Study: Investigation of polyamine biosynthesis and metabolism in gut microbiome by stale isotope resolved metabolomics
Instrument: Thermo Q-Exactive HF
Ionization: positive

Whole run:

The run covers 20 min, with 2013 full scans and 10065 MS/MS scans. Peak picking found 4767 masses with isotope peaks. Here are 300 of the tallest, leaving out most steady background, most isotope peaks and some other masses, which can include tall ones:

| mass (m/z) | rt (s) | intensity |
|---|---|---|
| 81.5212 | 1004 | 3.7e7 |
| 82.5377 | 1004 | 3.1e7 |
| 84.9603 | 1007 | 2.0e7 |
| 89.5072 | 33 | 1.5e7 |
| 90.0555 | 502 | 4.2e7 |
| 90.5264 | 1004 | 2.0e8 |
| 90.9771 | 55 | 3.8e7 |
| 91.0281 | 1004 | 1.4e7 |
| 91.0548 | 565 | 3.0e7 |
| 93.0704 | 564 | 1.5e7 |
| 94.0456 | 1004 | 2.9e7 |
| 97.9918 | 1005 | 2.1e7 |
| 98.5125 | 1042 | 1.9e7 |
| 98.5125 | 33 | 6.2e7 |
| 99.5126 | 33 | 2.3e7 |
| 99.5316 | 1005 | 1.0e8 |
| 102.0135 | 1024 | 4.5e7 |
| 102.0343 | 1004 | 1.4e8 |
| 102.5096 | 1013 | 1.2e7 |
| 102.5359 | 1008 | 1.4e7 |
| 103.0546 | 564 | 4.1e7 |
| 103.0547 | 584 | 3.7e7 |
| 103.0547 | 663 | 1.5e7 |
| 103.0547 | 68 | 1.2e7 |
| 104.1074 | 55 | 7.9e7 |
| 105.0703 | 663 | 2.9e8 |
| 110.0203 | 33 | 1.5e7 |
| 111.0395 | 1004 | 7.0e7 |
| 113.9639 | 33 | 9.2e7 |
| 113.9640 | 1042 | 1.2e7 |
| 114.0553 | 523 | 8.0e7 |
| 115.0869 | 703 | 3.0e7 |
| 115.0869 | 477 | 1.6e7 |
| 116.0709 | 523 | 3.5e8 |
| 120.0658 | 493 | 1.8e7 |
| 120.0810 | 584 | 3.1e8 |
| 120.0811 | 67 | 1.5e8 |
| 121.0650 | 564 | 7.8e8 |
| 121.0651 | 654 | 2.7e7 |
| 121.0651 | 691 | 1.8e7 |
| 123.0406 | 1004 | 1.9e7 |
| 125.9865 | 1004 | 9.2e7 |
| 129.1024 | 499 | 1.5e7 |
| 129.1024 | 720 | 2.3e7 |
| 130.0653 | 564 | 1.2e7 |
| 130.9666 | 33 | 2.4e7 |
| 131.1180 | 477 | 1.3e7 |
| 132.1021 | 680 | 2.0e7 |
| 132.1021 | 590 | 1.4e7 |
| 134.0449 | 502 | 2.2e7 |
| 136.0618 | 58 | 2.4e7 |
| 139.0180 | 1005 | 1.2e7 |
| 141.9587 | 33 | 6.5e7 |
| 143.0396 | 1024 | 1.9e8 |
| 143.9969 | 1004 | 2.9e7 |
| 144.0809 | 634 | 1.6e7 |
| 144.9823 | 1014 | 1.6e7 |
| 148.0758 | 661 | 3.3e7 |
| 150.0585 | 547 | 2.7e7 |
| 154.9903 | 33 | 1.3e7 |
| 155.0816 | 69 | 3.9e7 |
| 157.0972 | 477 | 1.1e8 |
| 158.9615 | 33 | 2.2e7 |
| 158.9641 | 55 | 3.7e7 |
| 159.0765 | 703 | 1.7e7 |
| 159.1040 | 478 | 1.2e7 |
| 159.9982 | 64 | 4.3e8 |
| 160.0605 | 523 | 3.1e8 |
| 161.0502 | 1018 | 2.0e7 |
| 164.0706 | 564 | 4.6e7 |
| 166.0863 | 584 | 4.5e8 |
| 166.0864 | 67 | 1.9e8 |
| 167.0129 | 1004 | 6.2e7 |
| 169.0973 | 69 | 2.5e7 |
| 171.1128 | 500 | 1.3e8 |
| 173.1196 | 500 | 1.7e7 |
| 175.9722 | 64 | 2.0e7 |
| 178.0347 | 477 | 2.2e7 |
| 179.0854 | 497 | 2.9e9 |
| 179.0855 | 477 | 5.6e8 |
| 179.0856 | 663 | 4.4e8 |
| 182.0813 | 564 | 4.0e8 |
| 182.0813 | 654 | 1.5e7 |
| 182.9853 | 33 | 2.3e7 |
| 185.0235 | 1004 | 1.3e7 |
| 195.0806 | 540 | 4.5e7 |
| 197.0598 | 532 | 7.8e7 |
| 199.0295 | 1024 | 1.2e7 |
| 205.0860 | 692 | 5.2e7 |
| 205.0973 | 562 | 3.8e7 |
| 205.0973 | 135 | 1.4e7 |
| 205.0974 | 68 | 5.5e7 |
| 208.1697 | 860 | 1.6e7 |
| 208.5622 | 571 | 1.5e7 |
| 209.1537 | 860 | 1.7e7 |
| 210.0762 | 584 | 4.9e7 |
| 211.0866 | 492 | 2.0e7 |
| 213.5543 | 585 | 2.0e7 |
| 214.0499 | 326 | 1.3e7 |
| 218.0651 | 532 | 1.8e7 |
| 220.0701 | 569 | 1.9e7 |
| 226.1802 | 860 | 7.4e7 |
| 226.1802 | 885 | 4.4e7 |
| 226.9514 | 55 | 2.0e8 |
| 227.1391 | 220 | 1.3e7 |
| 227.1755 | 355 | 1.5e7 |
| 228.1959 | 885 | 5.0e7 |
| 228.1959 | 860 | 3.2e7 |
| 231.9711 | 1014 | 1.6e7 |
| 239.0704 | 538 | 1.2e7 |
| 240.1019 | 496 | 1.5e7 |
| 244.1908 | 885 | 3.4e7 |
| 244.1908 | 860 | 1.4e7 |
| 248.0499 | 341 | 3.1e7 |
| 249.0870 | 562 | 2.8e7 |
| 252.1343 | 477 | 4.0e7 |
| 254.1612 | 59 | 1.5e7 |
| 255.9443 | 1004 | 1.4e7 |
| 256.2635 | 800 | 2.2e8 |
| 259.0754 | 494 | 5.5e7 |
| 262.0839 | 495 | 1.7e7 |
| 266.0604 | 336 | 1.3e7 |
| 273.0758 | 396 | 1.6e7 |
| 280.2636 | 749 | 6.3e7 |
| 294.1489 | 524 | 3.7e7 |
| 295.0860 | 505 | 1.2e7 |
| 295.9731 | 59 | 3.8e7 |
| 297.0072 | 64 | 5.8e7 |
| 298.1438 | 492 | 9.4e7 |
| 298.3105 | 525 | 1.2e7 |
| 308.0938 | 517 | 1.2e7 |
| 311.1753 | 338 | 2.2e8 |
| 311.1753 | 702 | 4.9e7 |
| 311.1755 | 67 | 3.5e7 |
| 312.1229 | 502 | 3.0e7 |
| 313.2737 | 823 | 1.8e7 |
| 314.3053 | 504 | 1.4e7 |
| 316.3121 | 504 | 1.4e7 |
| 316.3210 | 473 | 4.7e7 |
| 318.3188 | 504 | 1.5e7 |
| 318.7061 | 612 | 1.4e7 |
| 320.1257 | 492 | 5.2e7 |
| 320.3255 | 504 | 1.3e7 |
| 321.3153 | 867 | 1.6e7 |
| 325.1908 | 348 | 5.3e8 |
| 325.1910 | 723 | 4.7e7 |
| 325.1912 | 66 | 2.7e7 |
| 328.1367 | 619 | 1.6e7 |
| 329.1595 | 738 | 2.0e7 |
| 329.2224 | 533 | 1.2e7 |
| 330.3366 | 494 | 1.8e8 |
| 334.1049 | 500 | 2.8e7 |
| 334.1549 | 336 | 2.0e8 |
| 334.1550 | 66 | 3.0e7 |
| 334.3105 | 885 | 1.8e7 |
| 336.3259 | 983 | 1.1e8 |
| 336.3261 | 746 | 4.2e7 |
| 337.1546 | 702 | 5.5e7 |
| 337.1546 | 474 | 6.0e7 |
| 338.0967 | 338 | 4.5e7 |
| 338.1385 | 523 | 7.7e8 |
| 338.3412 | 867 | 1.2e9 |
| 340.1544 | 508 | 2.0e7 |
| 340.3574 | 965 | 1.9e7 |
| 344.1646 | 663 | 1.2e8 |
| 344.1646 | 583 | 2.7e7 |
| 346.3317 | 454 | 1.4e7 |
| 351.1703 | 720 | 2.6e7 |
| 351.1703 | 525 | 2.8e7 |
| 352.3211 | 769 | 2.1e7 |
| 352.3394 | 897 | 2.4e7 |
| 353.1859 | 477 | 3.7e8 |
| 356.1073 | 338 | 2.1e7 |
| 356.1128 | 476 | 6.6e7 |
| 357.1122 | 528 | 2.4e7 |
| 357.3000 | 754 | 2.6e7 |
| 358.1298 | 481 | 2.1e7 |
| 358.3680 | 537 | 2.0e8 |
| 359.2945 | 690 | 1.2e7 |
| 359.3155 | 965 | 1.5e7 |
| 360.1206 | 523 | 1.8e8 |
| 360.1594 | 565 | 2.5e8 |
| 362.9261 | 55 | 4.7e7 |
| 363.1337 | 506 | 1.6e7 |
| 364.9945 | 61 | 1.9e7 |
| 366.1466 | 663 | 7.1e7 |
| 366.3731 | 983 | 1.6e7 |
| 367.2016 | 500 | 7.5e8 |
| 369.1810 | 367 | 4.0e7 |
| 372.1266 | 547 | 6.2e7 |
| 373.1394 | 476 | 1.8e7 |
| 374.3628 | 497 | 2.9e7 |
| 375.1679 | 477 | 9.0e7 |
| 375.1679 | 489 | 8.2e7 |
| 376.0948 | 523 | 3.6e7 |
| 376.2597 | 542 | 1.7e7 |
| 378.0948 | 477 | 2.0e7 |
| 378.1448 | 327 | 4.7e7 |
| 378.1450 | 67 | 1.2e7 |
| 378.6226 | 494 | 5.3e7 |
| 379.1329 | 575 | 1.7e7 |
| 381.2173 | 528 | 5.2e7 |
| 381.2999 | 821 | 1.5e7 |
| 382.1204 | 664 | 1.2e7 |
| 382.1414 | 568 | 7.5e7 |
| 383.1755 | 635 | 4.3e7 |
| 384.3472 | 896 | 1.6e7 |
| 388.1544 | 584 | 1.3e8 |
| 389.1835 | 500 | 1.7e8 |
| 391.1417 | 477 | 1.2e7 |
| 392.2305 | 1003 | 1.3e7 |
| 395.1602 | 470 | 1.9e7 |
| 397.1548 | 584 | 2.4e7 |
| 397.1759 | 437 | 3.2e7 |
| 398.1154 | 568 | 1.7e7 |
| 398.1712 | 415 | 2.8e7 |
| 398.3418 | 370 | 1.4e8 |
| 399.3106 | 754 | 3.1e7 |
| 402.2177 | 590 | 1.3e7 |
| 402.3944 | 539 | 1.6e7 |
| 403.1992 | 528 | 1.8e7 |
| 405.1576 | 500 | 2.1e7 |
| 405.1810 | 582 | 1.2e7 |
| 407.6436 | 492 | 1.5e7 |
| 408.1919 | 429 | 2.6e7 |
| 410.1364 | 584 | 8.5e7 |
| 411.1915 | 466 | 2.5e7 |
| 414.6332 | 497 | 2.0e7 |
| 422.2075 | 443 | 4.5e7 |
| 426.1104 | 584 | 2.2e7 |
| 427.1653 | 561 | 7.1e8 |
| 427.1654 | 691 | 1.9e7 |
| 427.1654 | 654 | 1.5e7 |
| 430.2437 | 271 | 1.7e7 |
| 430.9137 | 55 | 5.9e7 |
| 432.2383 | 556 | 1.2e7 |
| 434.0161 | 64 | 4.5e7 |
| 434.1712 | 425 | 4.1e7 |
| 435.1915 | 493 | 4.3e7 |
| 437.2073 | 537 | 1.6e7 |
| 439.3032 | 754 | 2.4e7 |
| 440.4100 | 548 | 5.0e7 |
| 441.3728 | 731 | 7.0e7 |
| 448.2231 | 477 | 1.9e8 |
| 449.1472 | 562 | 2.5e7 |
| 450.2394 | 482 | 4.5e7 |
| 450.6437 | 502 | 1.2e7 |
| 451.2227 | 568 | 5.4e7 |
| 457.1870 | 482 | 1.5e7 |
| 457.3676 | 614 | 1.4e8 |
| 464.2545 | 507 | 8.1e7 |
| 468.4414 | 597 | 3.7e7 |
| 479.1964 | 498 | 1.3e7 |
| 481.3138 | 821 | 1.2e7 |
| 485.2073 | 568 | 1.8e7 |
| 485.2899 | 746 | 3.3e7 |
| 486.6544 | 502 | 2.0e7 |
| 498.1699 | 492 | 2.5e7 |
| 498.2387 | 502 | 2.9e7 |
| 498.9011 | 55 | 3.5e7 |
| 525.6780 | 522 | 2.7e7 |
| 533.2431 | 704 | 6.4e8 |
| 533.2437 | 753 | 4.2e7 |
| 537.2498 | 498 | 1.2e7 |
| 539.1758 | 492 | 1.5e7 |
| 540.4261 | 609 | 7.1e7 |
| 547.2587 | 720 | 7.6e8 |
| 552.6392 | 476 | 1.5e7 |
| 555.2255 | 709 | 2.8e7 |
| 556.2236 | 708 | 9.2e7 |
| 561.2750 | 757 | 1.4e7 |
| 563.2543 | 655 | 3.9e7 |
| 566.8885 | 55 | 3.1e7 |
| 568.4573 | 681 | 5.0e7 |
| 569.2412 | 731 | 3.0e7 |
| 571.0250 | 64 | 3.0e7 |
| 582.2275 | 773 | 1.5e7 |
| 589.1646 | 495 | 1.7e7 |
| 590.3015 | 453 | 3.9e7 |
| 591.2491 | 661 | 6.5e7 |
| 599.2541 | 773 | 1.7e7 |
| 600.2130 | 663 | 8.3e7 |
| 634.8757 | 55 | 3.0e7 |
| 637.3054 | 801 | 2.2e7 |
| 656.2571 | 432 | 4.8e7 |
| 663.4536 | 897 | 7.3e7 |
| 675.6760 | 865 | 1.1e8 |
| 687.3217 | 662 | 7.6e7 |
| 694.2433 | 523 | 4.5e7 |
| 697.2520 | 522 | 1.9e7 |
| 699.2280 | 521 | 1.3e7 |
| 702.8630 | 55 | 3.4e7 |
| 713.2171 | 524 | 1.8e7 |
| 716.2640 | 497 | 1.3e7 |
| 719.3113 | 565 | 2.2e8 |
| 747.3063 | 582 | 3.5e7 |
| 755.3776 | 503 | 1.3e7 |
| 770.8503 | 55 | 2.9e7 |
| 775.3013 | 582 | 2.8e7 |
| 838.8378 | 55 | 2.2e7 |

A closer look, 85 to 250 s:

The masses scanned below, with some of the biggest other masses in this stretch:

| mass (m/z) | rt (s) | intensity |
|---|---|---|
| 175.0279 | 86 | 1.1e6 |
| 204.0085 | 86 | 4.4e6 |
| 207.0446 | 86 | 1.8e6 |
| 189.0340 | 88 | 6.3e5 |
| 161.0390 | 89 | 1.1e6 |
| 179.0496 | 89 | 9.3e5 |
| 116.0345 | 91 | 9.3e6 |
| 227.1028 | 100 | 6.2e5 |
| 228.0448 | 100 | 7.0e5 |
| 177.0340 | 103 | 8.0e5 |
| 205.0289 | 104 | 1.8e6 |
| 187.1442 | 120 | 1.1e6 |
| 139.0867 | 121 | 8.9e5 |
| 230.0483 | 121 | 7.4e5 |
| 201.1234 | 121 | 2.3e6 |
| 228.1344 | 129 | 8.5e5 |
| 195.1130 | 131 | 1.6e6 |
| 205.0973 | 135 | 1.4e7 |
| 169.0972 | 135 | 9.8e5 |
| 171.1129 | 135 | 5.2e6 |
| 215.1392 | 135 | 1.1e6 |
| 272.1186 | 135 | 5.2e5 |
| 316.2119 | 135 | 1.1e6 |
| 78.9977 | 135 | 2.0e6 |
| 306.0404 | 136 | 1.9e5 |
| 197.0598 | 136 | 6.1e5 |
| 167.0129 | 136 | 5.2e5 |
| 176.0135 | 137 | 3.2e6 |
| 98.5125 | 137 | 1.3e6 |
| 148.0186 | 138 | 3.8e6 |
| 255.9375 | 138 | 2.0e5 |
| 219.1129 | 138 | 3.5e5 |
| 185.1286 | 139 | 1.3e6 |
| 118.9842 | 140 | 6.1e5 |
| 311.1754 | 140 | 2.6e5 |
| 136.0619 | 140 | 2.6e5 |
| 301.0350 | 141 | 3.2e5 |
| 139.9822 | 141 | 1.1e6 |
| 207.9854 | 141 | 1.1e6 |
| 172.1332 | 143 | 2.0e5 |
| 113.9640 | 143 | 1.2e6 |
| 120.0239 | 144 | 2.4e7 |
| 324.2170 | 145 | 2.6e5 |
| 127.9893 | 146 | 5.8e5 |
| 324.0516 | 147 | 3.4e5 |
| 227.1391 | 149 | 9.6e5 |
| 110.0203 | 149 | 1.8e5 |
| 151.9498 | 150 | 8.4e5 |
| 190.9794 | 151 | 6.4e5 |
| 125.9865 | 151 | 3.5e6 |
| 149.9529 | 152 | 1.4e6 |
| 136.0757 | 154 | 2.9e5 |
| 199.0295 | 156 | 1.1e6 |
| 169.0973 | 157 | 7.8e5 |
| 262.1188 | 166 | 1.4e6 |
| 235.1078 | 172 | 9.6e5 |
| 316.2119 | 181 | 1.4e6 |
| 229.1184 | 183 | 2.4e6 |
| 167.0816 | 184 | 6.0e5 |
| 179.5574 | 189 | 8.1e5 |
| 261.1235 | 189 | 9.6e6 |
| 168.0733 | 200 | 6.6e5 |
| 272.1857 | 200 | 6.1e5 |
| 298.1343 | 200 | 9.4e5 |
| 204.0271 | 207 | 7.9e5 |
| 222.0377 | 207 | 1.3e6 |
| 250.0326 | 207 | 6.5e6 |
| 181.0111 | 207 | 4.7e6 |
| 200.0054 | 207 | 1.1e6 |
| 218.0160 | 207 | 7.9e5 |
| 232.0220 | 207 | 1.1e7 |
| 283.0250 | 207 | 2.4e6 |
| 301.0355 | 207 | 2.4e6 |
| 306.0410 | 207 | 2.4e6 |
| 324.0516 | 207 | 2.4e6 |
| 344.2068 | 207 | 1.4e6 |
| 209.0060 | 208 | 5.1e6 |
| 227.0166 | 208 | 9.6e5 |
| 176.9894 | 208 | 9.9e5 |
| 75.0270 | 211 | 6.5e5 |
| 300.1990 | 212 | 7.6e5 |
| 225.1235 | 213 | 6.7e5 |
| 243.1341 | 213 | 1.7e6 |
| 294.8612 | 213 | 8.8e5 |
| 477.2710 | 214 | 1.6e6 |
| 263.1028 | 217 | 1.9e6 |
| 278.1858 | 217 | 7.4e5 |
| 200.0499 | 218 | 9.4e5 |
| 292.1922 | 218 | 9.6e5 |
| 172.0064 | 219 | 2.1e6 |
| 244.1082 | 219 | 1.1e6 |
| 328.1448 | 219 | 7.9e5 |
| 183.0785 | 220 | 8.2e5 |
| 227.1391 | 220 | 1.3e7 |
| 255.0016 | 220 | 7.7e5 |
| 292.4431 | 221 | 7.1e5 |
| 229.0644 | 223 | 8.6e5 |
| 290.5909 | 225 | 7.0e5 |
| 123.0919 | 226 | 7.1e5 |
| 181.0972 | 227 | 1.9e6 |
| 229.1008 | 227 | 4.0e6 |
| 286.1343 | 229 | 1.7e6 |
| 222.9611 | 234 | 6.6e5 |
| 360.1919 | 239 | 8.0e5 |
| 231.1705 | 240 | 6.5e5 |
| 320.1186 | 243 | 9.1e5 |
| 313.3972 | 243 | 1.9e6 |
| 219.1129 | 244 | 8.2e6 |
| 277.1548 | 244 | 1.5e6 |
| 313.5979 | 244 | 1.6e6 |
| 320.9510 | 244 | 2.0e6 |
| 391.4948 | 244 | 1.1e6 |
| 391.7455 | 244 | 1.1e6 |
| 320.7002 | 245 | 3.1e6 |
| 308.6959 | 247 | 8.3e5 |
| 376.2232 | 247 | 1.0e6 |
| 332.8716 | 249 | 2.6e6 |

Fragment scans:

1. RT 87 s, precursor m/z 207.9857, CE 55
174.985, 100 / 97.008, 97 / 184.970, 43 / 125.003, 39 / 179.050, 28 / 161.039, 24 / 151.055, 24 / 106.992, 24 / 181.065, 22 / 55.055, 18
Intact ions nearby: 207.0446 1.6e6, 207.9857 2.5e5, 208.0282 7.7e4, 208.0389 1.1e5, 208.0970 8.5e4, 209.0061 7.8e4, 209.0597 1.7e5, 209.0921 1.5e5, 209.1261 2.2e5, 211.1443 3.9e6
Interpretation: Likely inorganic or metal-containing ion. This scan alone may not settle the call. The spectrum may be mixed.

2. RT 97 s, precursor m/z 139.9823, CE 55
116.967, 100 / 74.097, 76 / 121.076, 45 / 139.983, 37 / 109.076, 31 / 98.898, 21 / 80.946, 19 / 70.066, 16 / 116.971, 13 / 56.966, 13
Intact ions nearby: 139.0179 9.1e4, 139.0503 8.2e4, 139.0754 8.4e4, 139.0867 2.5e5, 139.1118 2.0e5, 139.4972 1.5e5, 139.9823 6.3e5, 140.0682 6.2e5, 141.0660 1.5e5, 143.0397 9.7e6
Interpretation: Formula: undetermined. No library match. The spectrum may be mixed.

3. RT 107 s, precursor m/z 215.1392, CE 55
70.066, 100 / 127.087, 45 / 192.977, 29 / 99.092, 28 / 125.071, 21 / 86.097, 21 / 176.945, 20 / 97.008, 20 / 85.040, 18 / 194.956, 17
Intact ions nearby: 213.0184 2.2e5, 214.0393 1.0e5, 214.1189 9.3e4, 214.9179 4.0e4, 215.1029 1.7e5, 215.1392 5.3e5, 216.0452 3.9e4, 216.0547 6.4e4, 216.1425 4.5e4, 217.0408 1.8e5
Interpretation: C10H19N2O3+; most likely C10H18N2O3 as [M+H]+. No structure assigned.
Assigned peaks: m/z 70.066 C4H8N+; m/z 85.040 C3H5N2O+; m/z 86.097 C5H12N+; m/z 99.092 C5H11N2+; m/z 125.071 C6H9N2O+ (C4H10O2 lost); m/z 127.087 C6H11N2O+ (C4H8O2 lost)

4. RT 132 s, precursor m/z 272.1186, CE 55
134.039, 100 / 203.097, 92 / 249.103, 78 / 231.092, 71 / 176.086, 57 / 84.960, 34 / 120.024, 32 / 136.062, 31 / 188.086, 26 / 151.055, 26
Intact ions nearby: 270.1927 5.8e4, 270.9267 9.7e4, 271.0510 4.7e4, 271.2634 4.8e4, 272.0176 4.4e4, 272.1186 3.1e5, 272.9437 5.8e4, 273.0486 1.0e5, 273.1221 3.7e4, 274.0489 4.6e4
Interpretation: By mass alone: 136.062 C5H6N5+. Often a marker: 136.062 (protonated adenine); isomers are possible. Formula: undetermined. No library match.

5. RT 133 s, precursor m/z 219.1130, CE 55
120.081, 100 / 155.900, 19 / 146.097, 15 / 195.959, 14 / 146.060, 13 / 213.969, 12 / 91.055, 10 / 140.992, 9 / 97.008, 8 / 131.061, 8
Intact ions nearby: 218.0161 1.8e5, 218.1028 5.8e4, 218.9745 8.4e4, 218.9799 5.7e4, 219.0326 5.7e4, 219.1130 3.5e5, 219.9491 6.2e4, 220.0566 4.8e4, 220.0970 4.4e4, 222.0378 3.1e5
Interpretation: C12H15N2O2+; most likely C12H14N2O2 as [M+H]+. No structure assigned. Class: Carboxylic acids and derivatives.
Candidates for C12H14N2O2 [M+H]+, with the chance of each: Cyclo(L-Phe-Ala), CC1NC(=O)C(Cc2ccccc2)NC1=O (34%); none of these (66%)
Assigned peaks: m/z 91.055 C7H7+; m/z 120.081 C8H10N+ (C4H5NO2 lost); m/z 131.061 C8H7N2+ (C4H8O2 lost); m/z 146.060 C9H8NO+ (C3H7NO lost); m/z 146.097 C10H12N+ (C2H3NO2 lost)

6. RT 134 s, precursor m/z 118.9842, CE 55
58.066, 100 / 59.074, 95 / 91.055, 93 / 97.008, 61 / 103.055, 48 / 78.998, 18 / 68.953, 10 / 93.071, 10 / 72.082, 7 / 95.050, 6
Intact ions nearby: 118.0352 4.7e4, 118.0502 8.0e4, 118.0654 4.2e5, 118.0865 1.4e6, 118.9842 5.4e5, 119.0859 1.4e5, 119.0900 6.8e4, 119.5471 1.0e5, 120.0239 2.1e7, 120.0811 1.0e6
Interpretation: Formula: undetermined. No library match.

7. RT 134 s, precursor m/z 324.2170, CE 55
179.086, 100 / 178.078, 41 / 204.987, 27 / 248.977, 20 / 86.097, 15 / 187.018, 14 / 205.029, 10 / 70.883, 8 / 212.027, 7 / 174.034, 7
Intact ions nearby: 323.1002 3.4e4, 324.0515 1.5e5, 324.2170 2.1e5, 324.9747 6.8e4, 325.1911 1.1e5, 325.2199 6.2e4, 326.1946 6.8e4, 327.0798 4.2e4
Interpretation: By mass alone: 86.097 C5H12N+. Formula candidates: C18H30NO4+ 0.14. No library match.

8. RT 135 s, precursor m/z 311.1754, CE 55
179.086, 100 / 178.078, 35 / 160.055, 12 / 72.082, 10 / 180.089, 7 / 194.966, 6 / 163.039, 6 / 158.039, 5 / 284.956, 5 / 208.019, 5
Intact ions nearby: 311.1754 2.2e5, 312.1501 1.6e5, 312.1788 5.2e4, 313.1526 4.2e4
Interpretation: Tentatively NCCCCNC(=O)OCC1c2ccccc2-c2ccccc21 (C19H22N2O2, [M+H]+). Class: Fluorenes.
Candidates for C19H22N2O2 [M+H]+, with the chance of each: NCCCCNC(=O)OCC1c2ccccc2-c2ccccc21 (63%); none of these (37%)
Assigned peaks: m/z 72.082 C4H10N+; m/z 178.078 C14H10+•; m/z 179.086 C14H11+

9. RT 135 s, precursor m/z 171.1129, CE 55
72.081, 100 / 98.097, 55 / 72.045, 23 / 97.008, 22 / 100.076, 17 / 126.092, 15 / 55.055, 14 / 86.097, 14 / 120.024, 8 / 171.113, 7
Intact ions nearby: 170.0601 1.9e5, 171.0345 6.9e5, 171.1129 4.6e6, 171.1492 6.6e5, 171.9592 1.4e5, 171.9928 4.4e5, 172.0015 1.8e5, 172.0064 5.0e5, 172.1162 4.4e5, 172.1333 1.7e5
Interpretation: Composition C8H15N2O2+; not identified further.
Assigned peaks: m/z 55.055 C4H7+; m/z 72.045 C3H6NO+ (C5H9NO lost); m/z 72.081 C4H10N+ (C4H5NO2 lost); m/z 86.097 C5H12N+ (C3H3NO2 lost); m/z 98.097 C6H12N+ (C2H3NO2 lost); m/z 100.076 C5H10NO+ (C3H5NO lost); m/z 126.092 C7H12NO+ (CH3NO lost); m/z 171.113 C8H15N2O2+ precursor

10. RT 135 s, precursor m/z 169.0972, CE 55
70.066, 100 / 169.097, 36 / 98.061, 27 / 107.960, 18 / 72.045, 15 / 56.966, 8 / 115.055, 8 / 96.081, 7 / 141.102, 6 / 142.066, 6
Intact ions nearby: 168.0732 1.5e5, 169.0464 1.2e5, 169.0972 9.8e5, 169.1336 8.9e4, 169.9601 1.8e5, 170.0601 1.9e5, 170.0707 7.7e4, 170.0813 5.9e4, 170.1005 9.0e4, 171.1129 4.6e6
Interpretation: C8H13N2O2+; most likely C8H12N2O2 as [M+H]+. No structure assigned. Class: Carboxylic acids and derivatives.
Candidates for C8H12N2O2 [M+H]+, with the chance of each: Cyclo(-Ala-Pro), CC1N=C(O)C2CCCN2C1=O (49%); 3-methyl-6-prop-1-en-2-ylpiperazine-2,5-dione, C=C(C)C1NC(=O)C(C)NC1=O (9%); 3-cyclopropyl-6-methylpiperazine-2,5-dione, CC1NC(=O)C(C2CC2)NC1=O (6%); 3-methyl-6-prop-2-enylpiperazine-2,5-dione, C=CCC1NC(=O)C(C)NC1=O (3%); none of these (33%)
Assigned peaks: m/z 70.066 C4H8N+ (C4H5NO2 lost); m/z 72.045 C3H6NO+ (C5H7NO lost); m/z 96.081 C6H10N+ (C2H3NO2 lost); m/z 98.061 C5H8NO+ (C3H5NO lost); m/z 141.102 C7H13N2O+ (CO lost); m/z 169.097 C8H13N2O2+ precursor

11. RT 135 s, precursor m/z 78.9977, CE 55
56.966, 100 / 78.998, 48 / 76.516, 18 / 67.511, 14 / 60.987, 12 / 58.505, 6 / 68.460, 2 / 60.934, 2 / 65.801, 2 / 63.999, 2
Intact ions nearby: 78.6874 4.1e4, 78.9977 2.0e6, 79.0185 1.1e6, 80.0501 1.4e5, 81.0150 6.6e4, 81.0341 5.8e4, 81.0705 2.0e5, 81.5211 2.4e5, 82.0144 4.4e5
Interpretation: Likely inorganic or metal-containing ion.

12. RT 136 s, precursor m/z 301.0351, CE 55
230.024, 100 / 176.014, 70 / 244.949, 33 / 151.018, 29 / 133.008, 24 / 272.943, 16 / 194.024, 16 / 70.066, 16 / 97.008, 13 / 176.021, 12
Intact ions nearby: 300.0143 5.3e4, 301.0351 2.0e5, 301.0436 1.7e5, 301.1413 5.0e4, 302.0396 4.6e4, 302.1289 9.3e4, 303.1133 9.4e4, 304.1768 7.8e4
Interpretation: By mass alone: 70.066 C4H8N+. Often a marker: 70.066 (proline immonium); isomers are possible. Formula: undetermined. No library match. The spectrum may be mixed.

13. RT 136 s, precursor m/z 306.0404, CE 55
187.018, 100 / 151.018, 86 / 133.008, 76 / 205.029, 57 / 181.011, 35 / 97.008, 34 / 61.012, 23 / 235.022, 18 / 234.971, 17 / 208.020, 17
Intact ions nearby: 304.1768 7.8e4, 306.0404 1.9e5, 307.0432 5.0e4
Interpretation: Formula: undetermined. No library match.

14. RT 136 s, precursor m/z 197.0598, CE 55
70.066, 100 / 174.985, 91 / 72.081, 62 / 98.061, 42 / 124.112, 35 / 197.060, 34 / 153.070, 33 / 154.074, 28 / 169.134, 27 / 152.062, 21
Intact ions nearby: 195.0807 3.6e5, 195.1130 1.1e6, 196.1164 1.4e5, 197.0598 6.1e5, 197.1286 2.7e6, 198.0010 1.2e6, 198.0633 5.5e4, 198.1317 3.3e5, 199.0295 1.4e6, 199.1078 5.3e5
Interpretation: Neutral losses: CO2 to 153.070. By mass alone: 72.081 C4H10N+, 70.066 C4H8N+. Often a marker: 70.066 (proline immonium); isomers are possible. Formula: undetermined. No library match. The spectrum may be mixed.

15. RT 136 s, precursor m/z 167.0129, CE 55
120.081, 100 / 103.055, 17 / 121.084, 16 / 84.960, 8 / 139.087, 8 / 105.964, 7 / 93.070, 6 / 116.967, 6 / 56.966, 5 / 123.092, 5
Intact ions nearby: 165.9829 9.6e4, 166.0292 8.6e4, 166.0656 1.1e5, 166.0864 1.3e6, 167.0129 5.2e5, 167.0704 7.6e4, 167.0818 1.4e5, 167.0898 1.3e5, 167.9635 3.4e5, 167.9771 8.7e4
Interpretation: Formula: undetermined. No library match.

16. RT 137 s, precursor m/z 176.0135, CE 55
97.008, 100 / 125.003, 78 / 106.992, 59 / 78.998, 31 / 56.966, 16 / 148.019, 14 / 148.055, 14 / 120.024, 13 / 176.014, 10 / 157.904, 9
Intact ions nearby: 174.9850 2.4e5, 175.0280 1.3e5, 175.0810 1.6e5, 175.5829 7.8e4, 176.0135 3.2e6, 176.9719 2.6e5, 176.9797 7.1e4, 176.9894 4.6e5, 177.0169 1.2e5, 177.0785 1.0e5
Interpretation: Neutral losses: CO to 148.019. Formula: undetermined. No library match.

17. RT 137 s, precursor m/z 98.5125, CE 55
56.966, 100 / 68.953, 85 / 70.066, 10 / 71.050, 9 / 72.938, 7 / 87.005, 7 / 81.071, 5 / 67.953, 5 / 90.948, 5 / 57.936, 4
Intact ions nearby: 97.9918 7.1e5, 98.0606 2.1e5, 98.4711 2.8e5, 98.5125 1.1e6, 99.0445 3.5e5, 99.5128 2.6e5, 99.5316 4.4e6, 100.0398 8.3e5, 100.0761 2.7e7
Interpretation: Formula: undetermined. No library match. The spectrum may be mixed.

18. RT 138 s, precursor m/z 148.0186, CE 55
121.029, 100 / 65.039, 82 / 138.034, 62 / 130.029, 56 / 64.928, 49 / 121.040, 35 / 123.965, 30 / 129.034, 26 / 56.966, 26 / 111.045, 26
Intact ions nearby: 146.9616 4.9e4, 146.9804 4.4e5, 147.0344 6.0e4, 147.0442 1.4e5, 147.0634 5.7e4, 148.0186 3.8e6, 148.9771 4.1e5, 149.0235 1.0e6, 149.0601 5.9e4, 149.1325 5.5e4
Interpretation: Formula: undetermined. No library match.

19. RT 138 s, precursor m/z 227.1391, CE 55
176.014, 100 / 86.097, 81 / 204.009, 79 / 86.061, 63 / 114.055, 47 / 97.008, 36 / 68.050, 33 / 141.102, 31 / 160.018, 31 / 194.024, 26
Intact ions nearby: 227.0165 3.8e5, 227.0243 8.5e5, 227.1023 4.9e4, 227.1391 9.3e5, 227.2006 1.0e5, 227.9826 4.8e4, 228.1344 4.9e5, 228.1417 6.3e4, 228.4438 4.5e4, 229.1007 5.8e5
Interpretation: C11H19N2O3+; most likely C11H18N2O3 as [M+H]+. No structure assigned. Much of the strong signal is not assigned to this ion. The spectrum may be mixed.

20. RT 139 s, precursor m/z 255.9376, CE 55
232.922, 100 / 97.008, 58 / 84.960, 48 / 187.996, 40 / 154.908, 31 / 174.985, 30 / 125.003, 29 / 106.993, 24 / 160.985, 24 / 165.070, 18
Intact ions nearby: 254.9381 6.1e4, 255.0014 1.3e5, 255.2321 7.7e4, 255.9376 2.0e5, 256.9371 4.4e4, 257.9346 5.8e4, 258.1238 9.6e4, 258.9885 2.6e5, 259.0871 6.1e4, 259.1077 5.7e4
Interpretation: Formula: undetermined. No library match.

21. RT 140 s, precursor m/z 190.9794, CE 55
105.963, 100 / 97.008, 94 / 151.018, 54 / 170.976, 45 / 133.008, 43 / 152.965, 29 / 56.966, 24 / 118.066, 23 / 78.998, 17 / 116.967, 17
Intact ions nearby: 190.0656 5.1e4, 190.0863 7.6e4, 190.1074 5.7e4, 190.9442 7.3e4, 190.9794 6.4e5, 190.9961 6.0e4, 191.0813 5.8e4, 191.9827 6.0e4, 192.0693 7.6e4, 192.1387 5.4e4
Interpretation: Likely inorganic or metal-containing ion. This scan alone may not settle the call.

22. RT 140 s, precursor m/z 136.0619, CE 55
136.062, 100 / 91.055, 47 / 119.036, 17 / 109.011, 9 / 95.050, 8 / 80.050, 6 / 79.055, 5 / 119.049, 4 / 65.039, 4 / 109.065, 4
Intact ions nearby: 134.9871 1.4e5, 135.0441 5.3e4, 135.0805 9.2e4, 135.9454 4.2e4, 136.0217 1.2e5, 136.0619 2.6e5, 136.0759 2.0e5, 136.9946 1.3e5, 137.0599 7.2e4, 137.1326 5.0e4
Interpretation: Tentative composition C5H6N5+. The call may need more than this one scan. The spectrum may be mixed.

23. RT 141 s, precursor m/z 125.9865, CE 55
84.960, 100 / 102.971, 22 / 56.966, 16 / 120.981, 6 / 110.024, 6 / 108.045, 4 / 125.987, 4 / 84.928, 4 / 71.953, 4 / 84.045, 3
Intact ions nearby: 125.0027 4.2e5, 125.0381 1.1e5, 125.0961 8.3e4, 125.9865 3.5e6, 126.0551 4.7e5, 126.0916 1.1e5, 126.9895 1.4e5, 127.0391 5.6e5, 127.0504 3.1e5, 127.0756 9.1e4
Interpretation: Likely calcium adduct ion: CaC3H4NO2+.

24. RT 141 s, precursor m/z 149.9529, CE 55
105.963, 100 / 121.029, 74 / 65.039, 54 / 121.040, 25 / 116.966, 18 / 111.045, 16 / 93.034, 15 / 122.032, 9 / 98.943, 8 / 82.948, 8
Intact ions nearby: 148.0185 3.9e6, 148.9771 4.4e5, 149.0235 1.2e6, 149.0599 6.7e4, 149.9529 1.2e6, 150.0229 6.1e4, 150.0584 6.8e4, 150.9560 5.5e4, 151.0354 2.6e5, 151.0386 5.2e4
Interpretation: Neutral losses: CO2 to 105.963. Formula: undetermined. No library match.

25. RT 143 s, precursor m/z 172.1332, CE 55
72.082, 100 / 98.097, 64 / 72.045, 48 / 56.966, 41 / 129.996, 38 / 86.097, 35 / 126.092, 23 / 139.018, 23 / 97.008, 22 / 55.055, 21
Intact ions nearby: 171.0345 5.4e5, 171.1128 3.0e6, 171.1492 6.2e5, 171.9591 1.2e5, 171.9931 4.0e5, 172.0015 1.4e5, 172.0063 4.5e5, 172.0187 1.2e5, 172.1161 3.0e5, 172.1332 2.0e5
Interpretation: C9H18NO2+; most likely C9H17NO2 as [M+H]+. No structure assigned. The spectrum may be mixed.
Assigned peaks: m/z 55.055 C4H7+; m/z 72.045 C3H6NO+; m/z 72.082 C4H10N+; m/z 86.097 C5H12N+ (C4H6O2 lost); m/z 98.097 C6H12N+ (C3H6O2 lost); m/z 126.092 C7H12NO+ (C2H6O lost)

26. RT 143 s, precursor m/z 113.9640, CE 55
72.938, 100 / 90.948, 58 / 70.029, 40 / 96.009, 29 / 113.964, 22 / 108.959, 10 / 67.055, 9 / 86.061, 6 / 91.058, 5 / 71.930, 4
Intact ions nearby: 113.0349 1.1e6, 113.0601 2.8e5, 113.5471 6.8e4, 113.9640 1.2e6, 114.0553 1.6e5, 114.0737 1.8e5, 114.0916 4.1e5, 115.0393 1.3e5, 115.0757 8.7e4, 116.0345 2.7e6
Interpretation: Likely iron adduct ion: FeC2H4NO+.

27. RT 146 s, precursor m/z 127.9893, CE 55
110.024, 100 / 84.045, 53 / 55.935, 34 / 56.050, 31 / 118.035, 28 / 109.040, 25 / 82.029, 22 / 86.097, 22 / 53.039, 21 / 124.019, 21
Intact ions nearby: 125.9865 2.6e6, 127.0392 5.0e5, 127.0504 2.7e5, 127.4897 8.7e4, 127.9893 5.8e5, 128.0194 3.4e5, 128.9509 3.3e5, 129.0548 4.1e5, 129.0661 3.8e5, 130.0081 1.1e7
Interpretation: Formula: undetermined. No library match. The spectrum may be mixed.

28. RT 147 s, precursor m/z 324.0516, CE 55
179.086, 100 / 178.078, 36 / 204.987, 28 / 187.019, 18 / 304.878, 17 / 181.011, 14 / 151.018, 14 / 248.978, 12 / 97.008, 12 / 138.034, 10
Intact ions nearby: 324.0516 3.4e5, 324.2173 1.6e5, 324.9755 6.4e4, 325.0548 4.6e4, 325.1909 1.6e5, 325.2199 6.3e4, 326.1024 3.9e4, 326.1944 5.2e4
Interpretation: Formula: undetermined. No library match.

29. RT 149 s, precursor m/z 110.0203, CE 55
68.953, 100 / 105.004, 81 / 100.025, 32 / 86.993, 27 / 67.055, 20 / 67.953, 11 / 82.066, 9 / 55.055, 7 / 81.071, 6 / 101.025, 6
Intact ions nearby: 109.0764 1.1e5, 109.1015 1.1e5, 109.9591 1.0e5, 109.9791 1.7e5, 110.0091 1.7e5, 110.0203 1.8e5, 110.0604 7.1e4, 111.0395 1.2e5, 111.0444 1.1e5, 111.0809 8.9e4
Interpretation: Formula: undetermined. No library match. The spectrum may be mixed.

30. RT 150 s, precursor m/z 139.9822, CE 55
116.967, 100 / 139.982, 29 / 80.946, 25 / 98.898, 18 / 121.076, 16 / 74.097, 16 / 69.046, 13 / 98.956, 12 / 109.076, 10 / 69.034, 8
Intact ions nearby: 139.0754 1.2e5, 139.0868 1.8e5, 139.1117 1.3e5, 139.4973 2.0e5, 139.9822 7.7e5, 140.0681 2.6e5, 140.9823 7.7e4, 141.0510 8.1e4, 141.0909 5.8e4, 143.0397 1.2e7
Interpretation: Likely inorganic or metal-containing ion.

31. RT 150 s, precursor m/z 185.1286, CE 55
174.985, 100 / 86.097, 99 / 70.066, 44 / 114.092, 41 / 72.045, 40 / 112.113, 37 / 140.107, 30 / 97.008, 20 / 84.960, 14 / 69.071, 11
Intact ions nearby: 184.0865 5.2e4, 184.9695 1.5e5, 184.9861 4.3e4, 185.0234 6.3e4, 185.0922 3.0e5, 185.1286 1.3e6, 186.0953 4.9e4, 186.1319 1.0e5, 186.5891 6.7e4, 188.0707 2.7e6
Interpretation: Composition C9H17N2O2+; not identified further. Class: Carboxylic acids and derivatives.
Candidates for C9H16N2O2 [M+H]+, with the chance of each: 3-methyl-6-(2-methylpropyl)piperazine-2,5-dione, CC(C)CC1NC(=O)C(C)NC1=O (18%); none of these (82%)
Assigned peaks: m/z 69.071 C5H9+; m/z 70.066 C4H8N+; m/z 72.045 C3H6NO+; m/z 86.097 C5H12N+ (C4H5NO2 lost); m/z 112.113 C7H14N+ (C2H3NO2 lost); m/z 114.092 C6H12NO+ (C3H5NO lost); m/z 140.107 C8H14NO+ (CH3NO lost)

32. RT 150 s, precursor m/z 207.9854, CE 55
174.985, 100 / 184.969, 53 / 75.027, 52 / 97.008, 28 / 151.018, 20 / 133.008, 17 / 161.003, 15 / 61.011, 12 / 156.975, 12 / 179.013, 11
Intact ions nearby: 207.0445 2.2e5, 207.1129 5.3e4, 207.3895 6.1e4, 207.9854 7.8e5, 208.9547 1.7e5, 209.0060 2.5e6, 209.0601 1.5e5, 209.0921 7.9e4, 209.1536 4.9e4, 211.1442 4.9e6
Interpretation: Likely inorganic or metal-containing ion. This scan alone may not settle the call.

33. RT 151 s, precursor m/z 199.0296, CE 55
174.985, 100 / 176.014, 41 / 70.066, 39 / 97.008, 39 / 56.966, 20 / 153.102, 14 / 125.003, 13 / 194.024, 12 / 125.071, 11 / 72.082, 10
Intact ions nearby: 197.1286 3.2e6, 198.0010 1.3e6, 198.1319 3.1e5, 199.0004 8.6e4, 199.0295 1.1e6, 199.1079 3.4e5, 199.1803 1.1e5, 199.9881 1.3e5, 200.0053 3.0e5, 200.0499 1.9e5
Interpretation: Formula: undetermined. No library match.

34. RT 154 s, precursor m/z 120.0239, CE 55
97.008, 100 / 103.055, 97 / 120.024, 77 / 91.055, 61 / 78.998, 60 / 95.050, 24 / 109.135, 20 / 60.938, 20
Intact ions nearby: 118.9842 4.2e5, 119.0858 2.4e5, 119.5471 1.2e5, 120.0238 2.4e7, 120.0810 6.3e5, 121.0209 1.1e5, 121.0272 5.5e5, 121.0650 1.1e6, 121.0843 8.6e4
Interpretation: Formula: undetermined. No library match.

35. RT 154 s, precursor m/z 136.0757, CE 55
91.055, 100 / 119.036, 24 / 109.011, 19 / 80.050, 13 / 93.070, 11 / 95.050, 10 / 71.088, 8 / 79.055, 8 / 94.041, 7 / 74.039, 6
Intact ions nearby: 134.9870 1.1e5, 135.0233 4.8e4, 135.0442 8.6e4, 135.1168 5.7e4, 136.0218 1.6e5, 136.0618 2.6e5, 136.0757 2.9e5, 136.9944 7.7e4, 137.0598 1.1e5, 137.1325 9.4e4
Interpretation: Composition C8H10NO+; not identified further.
Assigned peaks: m/z 79.055 C6H7+ (C2H3NO lost); m/z 80.050 C5H6N+ (C3H4O lost); m/z 91.055 C7H7+ (CH3NO lost); m/z 93.070 C7H9+ (HNCO lost); m/z 95.050 C6H7O+ (C2H3N lost)

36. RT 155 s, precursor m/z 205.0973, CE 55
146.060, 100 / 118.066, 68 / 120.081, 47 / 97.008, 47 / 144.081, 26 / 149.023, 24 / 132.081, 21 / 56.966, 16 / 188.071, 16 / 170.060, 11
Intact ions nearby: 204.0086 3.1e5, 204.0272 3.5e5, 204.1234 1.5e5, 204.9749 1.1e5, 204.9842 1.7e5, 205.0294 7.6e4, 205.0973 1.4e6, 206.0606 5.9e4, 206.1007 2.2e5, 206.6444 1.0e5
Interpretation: C11H13N2O2+; most likely C11H12N2O2 as [M+H]+. No structure assigned.
Assigned peaks: m/z 118.066 C8H8N+ (C3H5NO2 lost); m/z 120.081 C8H10N+ (C3H3NO2 lost); m/z 132.081 C9H10N+ (C2H3NO2 lost); m/z 144.081 C10H10N+ (CH3NO2 lost); m/z 146.060 C9H8NO+ (C2H5NO lost); m/z 170.060 C11H8NO+ (H2O + NH3 lost); m/z 188.071 C11H10NO2+ (NH3 lost)

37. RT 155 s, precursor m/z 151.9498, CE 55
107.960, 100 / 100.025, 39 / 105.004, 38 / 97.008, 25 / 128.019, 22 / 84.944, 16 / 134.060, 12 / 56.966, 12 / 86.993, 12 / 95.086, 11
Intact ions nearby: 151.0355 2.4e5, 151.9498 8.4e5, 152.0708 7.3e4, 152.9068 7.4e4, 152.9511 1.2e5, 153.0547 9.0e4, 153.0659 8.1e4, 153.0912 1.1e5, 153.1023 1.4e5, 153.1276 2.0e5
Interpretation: Neutral losses: CO2 to 107.960. Formula: undetermined. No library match.

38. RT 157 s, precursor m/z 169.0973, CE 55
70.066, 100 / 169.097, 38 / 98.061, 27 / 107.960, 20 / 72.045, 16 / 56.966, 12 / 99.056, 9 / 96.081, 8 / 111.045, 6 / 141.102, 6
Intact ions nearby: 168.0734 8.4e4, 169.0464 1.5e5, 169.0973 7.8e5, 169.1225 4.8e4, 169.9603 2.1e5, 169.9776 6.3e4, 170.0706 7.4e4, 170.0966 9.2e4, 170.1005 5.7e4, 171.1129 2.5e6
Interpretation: C8H13N2O2+; most likely C8H12N2O2 as [M+H]+. No structure assigned. Class: Carboxylic acids and derivatives.
Candidates for C8H12N2O2 [M+H]+, with the chance of each: Cyclo(-Ala-Pro), CC1N=C(O)C2CCCN2C1=O (49%); 3-methyl-6-prop-1-en-2-ylpiperazine-2,5-dione, C=C(C)C1NC(=O)C(C)NC1=O (9%); 3-cyclopropyl-6-methylpiperazine-2,5-dione, CC1NC(=O)C(C2CC2)NC1=O (6%); 3-methyl-6-prop-2-enylpiperazine-2,5-dione, C=CCC1NC(=O)C(C)NC1=O (3%); none of these (33%)
Assigned peaks: m/z 70.066 C4H8N+ (C4H5NO2 lost); m/z 72.045 C3H6NO+ (C5H7NO lost); m/z 96.081 C6H10N+ (C2H3NO2 lost); m/z 98.061 C5H8NO+ (C3H5NO lost); m/z 99.056 C4H7N2O+ (C4H6O lost); m/z 111.045 C6H7O2+ (C2H6N2 lost); m/z 141.102 C7H13N2O+ (CO lost); m/z 169.097 C8H13N2O2+ precursor

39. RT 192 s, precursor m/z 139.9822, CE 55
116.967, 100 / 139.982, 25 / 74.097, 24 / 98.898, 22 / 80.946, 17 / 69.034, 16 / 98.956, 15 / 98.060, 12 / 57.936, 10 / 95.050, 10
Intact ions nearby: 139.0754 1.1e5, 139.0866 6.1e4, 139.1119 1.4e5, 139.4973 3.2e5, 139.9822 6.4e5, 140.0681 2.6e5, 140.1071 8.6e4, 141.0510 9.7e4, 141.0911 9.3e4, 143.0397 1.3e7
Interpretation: Likely inorganic or metal-containing ion. The spectrum may be mixed.

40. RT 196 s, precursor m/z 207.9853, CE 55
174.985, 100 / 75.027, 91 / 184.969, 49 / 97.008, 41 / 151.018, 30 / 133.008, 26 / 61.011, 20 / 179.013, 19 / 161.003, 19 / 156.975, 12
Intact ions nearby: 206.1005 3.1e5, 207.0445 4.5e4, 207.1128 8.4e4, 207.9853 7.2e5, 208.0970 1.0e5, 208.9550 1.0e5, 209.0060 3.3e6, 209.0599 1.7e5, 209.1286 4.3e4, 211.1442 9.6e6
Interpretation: Likely inorganic or metal-containing ion. This scan alone may not settle the call.

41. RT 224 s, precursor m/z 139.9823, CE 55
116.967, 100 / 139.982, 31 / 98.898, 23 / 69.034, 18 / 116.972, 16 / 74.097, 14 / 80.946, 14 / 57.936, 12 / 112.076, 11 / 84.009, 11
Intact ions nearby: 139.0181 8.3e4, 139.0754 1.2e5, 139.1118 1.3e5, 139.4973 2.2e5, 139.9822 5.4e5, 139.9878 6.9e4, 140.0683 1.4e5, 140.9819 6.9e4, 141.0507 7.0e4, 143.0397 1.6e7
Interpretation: Likely inorganic or metal-containing ion.

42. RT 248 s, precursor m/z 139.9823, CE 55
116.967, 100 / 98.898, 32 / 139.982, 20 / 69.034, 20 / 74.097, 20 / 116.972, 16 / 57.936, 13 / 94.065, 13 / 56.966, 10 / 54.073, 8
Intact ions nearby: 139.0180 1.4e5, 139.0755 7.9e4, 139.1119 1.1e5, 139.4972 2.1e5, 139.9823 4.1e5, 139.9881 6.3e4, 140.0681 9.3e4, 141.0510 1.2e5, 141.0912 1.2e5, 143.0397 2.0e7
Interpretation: Likely inorganic or metal-containing ion.

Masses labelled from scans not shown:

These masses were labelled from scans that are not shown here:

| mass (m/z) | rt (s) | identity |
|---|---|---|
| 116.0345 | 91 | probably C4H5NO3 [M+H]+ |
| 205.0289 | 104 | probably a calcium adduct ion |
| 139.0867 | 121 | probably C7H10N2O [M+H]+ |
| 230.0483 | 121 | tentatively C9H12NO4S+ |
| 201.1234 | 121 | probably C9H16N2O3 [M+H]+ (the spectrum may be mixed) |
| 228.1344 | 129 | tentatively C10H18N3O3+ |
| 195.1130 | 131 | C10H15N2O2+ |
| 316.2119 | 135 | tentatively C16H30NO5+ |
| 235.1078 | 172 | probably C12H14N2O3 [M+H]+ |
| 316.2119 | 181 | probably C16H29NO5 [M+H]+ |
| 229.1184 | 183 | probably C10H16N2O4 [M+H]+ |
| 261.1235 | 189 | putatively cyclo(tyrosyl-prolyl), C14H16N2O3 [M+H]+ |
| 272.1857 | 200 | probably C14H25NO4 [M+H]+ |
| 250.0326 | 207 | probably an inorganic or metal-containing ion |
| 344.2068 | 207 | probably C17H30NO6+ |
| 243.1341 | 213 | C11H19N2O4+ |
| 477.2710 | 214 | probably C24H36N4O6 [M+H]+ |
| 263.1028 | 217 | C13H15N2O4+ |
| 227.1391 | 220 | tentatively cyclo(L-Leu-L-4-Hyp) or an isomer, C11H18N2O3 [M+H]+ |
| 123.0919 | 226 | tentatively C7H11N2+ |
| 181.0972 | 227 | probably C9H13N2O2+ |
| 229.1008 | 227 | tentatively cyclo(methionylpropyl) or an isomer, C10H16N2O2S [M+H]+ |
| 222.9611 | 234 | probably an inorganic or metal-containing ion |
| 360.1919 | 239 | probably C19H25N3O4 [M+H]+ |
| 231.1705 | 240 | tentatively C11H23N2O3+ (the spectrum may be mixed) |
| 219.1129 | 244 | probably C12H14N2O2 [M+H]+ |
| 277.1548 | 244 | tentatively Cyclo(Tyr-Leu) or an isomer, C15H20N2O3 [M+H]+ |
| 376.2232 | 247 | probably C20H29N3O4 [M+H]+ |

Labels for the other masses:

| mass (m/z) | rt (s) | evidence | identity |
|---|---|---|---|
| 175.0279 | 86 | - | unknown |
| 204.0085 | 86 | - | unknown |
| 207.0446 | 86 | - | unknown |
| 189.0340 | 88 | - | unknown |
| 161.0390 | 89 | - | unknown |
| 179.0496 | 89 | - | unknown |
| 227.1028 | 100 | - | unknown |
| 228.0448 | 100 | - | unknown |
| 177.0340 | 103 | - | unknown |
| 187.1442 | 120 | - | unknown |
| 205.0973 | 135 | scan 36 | probably C11H12N2O2 [M+H]+ |
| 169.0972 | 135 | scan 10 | probably C8H12N2O2 [M+H]+ |
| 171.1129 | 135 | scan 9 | C8H15N2O2+ |
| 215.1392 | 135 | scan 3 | probably C10H18N2O3 [M+H]+ |
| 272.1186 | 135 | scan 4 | unknown |
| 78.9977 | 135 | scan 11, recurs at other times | probably an inorganic or metal-containing ion (perhaps background, or a peak's tail) |
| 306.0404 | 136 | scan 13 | unknown |
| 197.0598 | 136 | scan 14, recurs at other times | unknown (perhaps background, or a peak's tail) |
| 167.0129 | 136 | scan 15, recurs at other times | unknown (perhaps background, or a peak's tail) |
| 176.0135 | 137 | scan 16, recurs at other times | unknown (perhaps background, or a peak's tail) |
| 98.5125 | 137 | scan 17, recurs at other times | unknown (perhaps background, or a peak's tail) |
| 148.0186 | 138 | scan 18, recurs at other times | unknown (perhaps background, or a peak's tail) |
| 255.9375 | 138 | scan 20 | unknown |
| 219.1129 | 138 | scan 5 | probably C12H14N2O2 [M+H]+ |
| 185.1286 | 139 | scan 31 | C9H17N2O2+ |
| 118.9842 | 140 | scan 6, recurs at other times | unknown (perhaps background, or a peak's tail) |
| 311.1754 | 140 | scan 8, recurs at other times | tentatively NCCCCNC(=O)OCC1c2ccccc2-c2ccccc21, C19H22N2O2 [M+H]+ (perhaps background, or a peak's tail) |
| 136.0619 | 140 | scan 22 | tentatively C5H6N5+ (the spectrum may be mixed) |
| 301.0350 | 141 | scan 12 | unknown |
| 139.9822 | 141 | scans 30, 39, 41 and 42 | probably an inorganic or metal-containing ion |
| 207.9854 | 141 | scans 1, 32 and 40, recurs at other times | probably an inorganic or metal-containing ion (perhaps background, or a peak's tail) |
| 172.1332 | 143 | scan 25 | probably C9H17NO2 [M+H]+ (the spectrum may be mixed) |
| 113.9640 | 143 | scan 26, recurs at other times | probably an iron adduct ion (perhaps background, or a peak's tail) |
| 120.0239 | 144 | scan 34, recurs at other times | unknown (perhaps background, or a peak's tail) |
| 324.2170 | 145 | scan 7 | unknown |
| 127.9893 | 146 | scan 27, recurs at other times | unknown (perhaps background, or a peak's tail) |
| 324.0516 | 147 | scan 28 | unknown |
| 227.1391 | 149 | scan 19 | probably C11H18N2O3 [M+H]+ (the spectrum may be mixed) |
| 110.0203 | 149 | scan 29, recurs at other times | unknown (perhaps background, or a peak's tail) |
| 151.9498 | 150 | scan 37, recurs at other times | unknown (perhaps background, or a peak's tail) |
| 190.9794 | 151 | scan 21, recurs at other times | probably an inorganic or metal-containing ion (perhaps background, or a peak's tail) |
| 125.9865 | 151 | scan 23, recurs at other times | probably a calcium adduct ion (perhaps background, or a peak's tail) |
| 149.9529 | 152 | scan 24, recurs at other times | unknown (perhaps background, or a peak's tail) |
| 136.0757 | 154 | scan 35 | C8H10NO+ |
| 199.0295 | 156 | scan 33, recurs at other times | unknown (perhaps background, or a peak's tail) |
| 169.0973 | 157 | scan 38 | probably C8H12N2O2 [M+H]+ |
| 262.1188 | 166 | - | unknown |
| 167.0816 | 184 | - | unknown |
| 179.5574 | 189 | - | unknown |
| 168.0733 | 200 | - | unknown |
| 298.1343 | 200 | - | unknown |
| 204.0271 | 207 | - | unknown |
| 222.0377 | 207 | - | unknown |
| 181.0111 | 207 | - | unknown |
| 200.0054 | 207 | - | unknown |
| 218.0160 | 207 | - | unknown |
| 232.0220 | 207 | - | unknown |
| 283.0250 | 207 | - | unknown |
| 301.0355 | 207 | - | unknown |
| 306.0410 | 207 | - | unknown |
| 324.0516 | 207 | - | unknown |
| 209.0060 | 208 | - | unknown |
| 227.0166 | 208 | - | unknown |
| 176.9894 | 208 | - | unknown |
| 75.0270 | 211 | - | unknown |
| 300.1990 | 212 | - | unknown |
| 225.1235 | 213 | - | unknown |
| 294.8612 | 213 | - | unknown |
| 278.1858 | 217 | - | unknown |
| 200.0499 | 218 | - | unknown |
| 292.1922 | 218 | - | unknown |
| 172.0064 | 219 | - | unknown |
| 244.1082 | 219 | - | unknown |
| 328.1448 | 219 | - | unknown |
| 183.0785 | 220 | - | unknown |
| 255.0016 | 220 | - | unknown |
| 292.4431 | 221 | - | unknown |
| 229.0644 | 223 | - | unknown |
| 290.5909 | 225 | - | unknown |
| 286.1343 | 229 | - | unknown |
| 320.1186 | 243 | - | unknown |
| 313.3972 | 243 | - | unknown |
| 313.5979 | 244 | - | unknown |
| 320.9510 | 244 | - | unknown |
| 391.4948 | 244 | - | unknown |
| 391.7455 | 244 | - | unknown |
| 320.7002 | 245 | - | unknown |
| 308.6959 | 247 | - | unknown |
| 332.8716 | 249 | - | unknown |